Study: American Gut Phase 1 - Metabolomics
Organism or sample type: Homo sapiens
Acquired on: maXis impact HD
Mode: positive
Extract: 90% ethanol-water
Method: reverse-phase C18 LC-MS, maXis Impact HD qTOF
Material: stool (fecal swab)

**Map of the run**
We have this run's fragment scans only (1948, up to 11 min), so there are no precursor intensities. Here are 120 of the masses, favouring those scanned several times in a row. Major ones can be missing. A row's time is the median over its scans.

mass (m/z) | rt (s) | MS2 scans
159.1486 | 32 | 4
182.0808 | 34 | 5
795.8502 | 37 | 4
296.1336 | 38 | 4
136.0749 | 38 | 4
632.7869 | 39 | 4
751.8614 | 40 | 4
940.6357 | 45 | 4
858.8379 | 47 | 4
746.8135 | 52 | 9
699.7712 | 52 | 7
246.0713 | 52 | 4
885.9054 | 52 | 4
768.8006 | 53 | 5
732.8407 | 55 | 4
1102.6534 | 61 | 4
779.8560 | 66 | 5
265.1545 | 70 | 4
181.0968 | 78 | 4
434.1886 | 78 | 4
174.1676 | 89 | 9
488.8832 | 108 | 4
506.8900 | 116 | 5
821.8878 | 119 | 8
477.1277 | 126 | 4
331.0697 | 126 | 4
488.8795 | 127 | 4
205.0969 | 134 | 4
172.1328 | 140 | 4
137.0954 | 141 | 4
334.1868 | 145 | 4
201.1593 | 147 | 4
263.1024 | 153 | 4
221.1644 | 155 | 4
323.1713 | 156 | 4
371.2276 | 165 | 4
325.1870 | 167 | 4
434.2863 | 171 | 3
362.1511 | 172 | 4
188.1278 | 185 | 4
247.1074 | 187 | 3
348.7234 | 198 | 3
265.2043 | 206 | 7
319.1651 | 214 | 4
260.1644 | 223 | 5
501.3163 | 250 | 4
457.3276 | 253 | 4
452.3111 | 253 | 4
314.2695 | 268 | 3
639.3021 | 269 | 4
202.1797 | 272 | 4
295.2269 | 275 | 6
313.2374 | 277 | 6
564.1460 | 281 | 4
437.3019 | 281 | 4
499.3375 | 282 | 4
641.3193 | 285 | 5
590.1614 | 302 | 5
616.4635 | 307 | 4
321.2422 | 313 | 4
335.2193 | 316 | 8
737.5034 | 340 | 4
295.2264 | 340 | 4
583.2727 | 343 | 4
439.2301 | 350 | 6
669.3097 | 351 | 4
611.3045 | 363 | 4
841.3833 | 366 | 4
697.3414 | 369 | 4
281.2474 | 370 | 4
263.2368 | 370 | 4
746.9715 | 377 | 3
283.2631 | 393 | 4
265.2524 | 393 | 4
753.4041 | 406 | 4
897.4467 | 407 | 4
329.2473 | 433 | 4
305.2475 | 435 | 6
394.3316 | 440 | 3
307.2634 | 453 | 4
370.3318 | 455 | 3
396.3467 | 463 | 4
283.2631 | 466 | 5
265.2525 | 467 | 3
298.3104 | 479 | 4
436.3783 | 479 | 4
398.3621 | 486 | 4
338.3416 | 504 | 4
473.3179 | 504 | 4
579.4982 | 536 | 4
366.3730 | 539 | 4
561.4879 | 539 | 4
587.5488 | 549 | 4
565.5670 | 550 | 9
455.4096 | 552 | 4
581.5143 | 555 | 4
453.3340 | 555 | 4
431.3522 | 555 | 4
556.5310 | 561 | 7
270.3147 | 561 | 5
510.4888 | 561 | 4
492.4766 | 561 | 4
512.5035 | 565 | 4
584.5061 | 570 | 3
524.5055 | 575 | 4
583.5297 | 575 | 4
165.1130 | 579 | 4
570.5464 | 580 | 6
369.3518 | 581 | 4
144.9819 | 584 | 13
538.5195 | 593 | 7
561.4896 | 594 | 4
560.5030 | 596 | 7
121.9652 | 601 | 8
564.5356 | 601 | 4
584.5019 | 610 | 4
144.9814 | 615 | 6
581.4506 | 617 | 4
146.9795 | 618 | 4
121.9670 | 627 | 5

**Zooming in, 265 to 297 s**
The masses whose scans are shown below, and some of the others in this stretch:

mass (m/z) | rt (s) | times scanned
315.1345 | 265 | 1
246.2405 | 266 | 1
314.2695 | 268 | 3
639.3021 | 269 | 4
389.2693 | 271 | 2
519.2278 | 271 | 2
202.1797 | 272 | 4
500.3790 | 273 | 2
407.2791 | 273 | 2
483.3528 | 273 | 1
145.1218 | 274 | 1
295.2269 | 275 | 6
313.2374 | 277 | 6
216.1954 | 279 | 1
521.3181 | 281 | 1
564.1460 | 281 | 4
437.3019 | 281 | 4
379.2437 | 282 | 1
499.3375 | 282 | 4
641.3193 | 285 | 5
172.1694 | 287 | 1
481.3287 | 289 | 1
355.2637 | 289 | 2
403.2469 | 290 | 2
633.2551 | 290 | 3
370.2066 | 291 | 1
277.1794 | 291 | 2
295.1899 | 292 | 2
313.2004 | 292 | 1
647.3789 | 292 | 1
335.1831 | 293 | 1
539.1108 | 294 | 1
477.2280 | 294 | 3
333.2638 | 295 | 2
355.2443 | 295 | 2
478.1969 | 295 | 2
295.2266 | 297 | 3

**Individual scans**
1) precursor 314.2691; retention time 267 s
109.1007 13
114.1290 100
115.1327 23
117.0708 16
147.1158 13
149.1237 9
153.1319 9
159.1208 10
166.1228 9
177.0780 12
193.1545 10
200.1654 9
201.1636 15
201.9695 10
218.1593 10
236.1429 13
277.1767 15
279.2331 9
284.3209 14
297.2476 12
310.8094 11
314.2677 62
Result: Best ion formula, uncertain: C18H36NO3+.

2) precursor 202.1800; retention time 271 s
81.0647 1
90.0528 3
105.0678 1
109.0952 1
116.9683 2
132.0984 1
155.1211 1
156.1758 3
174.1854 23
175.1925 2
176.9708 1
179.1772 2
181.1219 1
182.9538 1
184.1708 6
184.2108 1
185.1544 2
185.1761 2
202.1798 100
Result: Ion C11H24NO2+, likely [M+H]+ of C11H23NO2; structure open. This scan alone may not settle the call.
Assigned peaks:
  m/z 174.1854 C10H24NO+ loss of CO
  m/z 202.1798 precursor
Structure candidates for C11H23NO2 [M+H]+, most likely first:
  16% CCCCCCCCN(C=O)CCO (in silico)
  84% not listed

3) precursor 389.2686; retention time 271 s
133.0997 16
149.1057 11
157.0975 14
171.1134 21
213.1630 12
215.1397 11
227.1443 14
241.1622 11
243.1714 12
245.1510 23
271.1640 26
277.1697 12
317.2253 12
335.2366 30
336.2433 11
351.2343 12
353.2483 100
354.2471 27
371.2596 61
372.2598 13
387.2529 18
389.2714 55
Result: Neutral losses: 2 H2O to 353.2483, 3 H2O to 335.2366. Fragments with one fitting formula: 133.0997 C10H13+.

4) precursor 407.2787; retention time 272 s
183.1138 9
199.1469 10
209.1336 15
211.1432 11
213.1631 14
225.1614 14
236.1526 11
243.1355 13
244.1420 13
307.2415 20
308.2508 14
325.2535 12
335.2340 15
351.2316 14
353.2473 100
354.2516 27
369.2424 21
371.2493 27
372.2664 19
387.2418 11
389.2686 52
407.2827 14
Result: Ion C24H39O5+, likely [M+H]+ of C24H38O5; structure open.
Assigned peaks:
  m/z 199.1469 C15H19+
  m/z 213.1631 C16H21+
  m/z 307.2415 C23H31+
  m/z 335.2340 C24H31O+
  m/z 353.2473 C24H33O2+ loss of 3 H2O
  m/z 372.2664 C24H36O3+•
  m/z 389.2686 C24H37O4+ loss of H2O
Structure candidates for C24H38O5 [M+H]+, most likely first:
  7% 3-alpha-7-beta-12-keto, CC(CCC(=O)O)C1CCC2C3C(O)CC4CC(O)CCC4(C)C3CC(=O)C12C
  4% 7-Ketodeoxycholic acid, CC(CCC(=O)O)C1CCC2C3C(=O)CC4CC(O)CCC4(C)C3CC(O)C12C
  4% 3alpha,12beta-Dihydroxy-11-oxo-5beta-cholan-24-oic Acid, CC(CCC(=O)O)C1CCC2C3CCC4CC(O)CCC4(C)C3C(=O)C(O)C12C
  85% not listed

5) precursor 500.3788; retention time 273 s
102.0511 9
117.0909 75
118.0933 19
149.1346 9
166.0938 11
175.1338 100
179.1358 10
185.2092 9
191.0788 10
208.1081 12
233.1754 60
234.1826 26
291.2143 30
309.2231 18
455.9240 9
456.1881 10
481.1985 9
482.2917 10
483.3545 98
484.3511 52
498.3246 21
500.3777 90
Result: Best ion formula, uncertain: C24H54NO9+. This scan alone may not settle the call.
Assigned peaks:
  m/z 117.0909 C6H13O2+
  m/z 175.1338 C12H17N+•
  m/z 208.1081 C12H16O3+•
  m/z 233.1754 C15H23NO+•
  m/z 500.3777 precursor

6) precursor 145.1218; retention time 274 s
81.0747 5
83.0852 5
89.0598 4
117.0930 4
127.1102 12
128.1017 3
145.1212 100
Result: Ion C8H17O2+, likely [M+H]+ of C8H16O2; structure open.

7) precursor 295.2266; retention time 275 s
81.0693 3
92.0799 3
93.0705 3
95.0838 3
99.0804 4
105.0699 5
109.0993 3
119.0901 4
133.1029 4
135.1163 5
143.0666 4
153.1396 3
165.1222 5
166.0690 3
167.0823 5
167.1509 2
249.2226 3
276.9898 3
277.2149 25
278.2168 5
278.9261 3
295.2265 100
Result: Composition C18H31O3+; not identified further.

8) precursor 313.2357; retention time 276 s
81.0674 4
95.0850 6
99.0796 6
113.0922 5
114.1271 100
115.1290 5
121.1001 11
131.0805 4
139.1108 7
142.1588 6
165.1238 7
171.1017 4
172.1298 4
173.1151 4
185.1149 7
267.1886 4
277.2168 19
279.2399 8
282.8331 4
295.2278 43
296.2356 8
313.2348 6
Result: Best ion formula, uncertain: C18H33O4+. This scan alone may not settle the call. Some main peaks are unassigned, so the spectrum may be mixed.

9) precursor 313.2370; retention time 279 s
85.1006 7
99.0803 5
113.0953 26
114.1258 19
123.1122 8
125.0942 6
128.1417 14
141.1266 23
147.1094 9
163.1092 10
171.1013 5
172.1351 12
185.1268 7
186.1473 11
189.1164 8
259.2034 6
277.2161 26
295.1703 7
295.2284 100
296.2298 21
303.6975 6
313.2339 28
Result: Ion C18H33O4+, likely [M+H]+ of C18H32O4; structure open.

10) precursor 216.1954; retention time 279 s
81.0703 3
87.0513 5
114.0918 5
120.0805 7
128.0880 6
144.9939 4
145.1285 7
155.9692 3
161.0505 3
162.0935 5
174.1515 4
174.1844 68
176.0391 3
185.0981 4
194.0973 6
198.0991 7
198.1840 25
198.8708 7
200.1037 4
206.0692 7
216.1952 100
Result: Composition C12H26NO2+; not identified further.
Assigned peaks:
  m/z 81.0703 C6H9+
  m/z 114.0918 C6H12NO+
  m/z 174.1844 C10H24NO+ loss of C2H2O
  m/z 198.1840 C12H24NO+ loss of H2O
  m/z 216.1952 precursor

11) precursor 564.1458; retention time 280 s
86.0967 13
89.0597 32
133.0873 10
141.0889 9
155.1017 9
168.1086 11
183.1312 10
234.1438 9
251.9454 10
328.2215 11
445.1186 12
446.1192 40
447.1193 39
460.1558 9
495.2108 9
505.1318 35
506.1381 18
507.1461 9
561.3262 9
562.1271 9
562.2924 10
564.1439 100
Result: Fragments with one fitting formula: 89.0597 C4H9O2+, 86.0967 C5H12N+. Often a marker: 89.0597 (polyethylene glycol unit), 86.0967 (leucine or isoleucine immonium); isomers are possible.

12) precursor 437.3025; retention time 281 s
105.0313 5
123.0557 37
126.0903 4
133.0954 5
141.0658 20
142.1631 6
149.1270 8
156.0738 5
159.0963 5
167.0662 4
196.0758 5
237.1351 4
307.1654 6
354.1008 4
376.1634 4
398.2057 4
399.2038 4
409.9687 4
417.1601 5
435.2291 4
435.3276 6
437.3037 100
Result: Best ion formula, uncertain: C27H42NaO3+. Another ion of the same compound would help confirm this.

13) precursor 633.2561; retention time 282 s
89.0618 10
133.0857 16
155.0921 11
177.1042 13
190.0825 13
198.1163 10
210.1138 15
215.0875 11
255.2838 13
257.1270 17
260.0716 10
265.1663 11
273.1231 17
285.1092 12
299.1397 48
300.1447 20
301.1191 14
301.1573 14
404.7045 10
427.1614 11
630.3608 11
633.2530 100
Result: Fragments with one fitting formula: 133.0857 C6H13O3+. Often a marker: 133.0857 (polyethylene glycol unit); isomers are possible.

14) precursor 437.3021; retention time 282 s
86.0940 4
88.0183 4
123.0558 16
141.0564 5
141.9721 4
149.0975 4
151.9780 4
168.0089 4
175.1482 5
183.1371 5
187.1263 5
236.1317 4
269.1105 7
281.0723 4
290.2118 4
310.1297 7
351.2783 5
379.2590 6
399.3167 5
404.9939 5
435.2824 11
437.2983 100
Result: Best ion formula, uncertain: C27H42NaO3+. Another ion of the same compound would help confirm this.

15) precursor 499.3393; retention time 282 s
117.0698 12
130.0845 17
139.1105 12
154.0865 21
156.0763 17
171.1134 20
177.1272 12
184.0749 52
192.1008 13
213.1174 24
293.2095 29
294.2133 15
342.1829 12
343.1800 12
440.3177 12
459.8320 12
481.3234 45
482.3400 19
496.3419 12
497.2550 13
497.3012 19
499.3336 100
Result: Fragments with one fitting formula: 154.0865 C8H12NO2+, 117.0698 C9H9+.

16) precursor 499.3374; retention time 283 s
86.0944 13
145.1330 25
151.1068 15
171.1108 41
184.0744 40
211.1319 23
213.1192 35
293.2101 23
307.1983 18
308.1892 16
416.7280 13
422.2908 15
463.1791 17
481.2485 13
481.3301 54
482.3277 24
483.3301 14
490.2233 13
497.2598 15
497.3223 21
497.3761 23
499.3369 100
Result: Fragments with one fitting formula: 151.1068 C5H15N2O3+.

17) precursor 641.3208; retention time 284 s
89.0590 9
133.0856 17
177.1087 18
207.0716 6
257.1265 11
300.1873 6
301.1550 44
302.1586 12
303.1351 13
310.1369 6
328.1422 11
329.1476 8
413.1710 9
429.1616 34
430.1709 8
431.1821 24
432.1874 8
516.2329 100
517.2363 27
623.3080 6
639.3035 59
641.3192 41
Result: Formula candidates: C38H45N2O7+, score 0.52. The first would be C38H44N2O7 as [M+H]+. Assuming C38H45N2O7+: fragments: 623.3080 C38H43N2O6+, 516.2329 C31H34NO6+, 429.1616 C22H25N2O7+, 329.1476 C18H21N2O4+, 303.1351 C21H19O2+, 301.1550 C17H21N2O3+, 257.1265 C15H17N2O2+.

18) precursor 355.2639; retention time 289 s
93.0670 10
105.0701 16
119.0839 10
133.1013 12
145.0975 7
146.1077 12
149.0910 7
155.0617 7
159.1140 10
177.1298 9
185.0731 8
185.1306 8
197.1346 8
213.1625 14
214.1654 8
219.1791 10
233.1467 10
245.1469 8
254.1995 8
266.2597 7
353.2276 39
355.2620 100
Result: Composition C24H35O2+; not identified further. This scan alone may not settle the call.

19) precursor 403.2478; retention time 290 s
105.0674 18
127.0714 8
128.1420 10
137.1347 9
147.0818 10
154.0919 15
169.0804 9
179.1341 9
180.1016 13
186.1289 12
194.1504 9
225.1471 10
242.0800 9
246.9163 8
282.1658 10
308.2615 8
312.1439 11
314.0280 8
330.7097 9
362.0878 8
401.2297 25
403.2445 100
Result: Fragments with one fitting formula: 128.1420 C8H18N+.

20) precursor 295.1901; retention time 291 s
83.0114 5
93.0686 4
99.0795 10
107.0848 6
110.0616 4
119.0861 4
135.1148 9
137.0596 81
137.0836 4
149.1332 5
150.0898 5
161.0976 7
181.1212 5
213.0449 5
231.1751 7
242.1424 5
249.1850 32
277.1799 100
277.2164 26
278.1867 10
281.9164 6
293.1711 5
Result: Ion C17H27O4+, likely [M+H]+ of C17H26O4; structure open.
Assigned peaks:
  m/z 83.0114 C4H3O2+
  m/z 93.0686 C7H9+
  m/z 99.0795 C6H11O+
  m/z 107.0848 C8H11+
  m/z 137.0596 C8H9O2+
  m/z 181.1212 C11H17O2+
  m/z 249.1850 C16H25O2+ loss of CH2O2
  m/z 277.1799 C17H25O3+ loss of H2O

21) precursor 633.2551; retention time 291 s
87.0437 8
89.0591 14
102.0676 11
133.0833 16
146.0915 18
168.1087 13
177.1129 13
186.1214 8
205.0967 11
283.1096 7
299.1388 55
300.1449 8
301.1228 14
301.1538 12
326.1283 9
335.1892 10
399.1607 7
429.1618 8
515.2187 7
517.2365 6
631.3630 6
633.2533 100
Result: Best ion formula, uncertain: C33H37N4O9+. The call may need more than this one scan.
Assigned peaks:
  m/z 87.0437 C4H7O2+
  m/z 146.0915 C5H12N3O2+
  m/z 205.0967 C11H13N2O2+
  m/z 283.1096 C21H15O+
  m/z 299.1388 C17H19N2O3+
  m/z 301.1538 C17H21N2O3+
  m/z 326.1283 C21H16N3O+
  m/z 335.1892 C13H27N4O6+
  m/z 399.1607 C17H25N3O8+•
  m/z 515.2187 C30H31N2O6+
  m/z 633.2533 precursor

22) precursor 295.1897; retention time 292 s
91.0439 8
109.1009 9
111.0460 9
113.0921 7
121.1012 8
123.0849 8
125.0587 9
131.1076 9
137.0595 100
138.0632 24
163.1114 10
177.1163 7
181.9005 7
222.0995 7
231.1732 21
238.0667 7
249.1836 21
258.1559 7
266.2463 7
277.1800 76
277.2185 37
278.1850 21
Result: Composition C17H27O4+; not identified further.
Assigned peaks:
  m/z 109.1009 C8H13+
  m/z 121.1012 C9H13+
  m/z 125.0587 C7H9O2+
  m/z 137.0595 C8H9O2+
  m/z 163.1114 C11H15O+
  m/z 231.1732 C16H23O+ loss of CH2O2 + H2O
  m/z 249.1836 C16H25O2+ loss of CH2O2
  m/z 277.1800 C17H25O3+ loss of H2O

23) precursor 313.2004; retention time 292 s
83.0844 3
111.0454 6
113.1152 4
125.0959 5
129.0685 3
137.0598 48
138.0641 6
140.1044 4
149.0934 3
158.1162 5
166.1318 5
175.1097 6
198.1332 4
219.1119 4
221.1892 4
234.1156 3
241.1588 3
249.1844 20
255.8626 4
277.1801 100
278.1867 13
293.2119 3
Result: Ion C17H29O5+, likely [M+H]+ of C17H28O5; structure open.
Assigned peaks:
  m/z 125.0959 C8H13O+
  m/z 137.0598 C8H9O2+
  m/z 249.1844 C16H25O2+ loss of CH2O2 + H2O
  m/z 277.1801 C17H25O3+ loss of 2 H2O
  m/z 278.1867 C17H26O3+•
Structure candidates for C17H28O5 [M+H]+, most likely first:
  45% 11-(2-hydroxy-3,4-dimethyl-5-oxofuran-2-yl)undecanoic acid, CC1=C(C)C(O)(CCCCCCCCCCC(=O)O)OC1=O
  55% not listed

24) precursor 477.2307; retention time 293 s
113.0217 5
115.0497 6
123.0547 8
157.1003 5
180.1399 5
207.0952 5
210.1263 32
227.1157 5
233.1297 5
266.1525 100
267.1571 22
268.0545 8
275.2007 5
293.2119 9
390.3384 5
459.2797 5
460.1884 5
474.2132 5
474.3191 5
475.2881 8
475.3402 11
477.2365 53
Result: Fragments with one fitting formula: 157.1003 C12H13+, 115.0497 C4H7N2O2+. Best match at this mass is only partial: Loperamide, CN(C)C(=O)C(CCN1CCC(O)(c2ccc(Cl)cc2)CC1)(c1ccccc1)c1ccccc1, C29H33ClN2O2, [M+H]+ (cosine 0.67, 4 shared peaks).

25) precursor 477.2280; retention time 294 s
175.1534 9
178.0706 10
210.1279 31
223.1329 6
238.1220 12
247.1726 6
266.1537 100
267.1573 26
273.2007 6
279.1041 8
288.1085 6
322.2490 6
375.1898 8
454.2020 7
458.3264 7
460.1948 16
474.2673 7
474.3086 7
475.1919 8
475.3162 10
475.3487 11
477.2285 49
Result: [M+H]+ of C29H33ClN2O2; best candidate, uncertain: Loperamide, CN(C)C(=O)C(CCN1CCC(O)(c2ccc(Cl)cc2)CC1)(c1ccccc1)c1ccccc1.
Assigned peaks:
  m/z 210.1279 C15H16N+
  m/z 238.1220 C16H16NO+
  m/z 266.1537 C18H20NO+
  m/z 477.2285 precursor
Structure candidates for C29H33ClN2O2 [M+H]+, most likely first:
  56% Loperamide, CN(C)C(=O)C(CCN1CCC(O)(c2ccc(Cl)cc2)CC1)(c1ccccc1)c1ccccc1
  4% CN(C)C(=O)C(CCN1CCC(O)(c2ccccc2Cl)CC1)(c1ccccc1)c1ccccc1
  4% CN(C)C(=O)C(CCN1CCC(O)(Cl)CC1c1ccccc1)(c1ccccc1)c1ccccc1
  36% not listed

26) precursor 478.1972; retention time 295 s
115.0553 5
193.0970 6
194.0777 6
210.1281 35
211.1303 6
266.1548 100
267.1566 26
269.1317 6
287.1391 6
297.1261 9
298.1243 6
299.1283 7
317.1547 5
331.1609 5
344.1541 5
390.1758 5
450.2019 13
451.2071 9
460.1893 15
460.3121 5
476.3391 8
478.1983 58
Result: Best ion formula, uncertain: C26H28N3O6+. This scan alone may not settle the call.

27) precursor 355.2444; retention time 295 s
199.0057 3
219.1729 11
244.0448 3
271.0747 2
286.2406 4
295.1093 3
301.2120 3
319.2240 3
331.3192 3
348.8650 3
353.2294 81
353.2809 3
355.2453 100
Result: Best ion formula, uncertain: C18H36NaO5+. Another ion of the same compound would help confirm this.

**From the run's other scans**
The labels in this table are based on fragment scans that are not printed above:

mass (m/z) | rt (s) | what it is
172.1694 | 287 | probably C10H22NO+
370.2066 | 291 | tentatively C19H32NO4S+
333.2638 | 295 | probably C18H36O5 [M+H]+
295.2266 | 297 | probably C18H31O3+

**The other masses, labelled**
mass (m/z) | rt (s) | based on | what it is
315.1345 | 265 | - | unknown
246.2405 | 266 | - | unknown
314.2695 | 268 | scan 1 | tentatively C18H36NO3+
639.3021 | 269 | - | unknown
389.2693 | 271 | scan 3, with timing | probably [M+H-H2O]+ of the molecule that gives 407.2791 (C24H38O5)
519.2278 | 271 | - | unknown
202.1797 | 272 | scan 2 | probably C11H23NO2 [M+H]+
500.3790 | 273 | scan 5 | tentatively C24H54NO9+
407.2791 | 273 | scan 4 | probably C24H38O5 [M+H]+
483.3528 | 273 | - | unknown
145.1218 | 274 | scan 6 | probably C8H16O2 [M+H]+
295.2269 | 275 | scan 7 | probably C18H31O3+
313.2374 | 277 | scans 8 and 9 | probably C18H32O4 [M+H]+
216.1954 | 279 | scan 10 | C12H26NO2+
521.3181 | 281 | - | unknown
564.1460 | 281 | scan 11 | unknown
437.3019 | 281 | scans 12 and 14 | tentatively C27H42NaO3+
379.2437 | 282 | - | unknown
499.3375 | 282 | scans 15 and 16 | unknown
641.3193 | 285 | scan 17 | unknown
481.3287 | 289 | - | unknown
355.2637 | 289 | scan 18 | probably C24H35O2+
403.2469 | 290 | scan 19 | unknown
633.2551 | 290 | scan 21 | tentatively C33H37N4O9+
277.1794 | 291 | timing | probably [M+H-2H2O]+ of the molecule that gives 313.2004 (C17H28O5)
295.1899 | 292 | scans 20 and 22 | probably C17H26O4 [M+H]+
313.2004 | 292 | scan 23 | probably C17H28O5 [M+H]+
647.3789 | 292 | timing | probably [2M+Na]+ of the molecule that gives 313.2004 (C17H28O5)
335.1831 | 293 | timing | probably [M+Na]+ of the molecule that gives 313.2004 (C17H28O5)
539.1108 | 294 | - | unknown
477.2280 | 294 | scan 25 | tentatively Loperamide, C29H33ClN2O2 [M+H]+
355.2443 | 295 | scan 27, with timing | probably [M+Na]+ of the molecule that gives 333.2638 (C18H36O5)
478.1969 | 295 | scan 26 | tentatively C26H28N3O6+

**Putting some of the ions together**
- At 273 s, 2 masses probably come from one molecule, C24H38O5: 407.2791 [M+H]+ and 389.2693 [M+H-H2O]+.
- At 292 s, 4 masses probably come from one molecule, C17H28O5: 313.2004 [M+H]+, 335.1831 [M+Na]+, 277.1794 [M+H-2H2O]+ and 647.3789 [2M+Na]+.
- At 295 s, 2 masses probably come from one molecule, C18H36O5: 333.2638 [M+H]+ and 355.2443 [M+Na]+.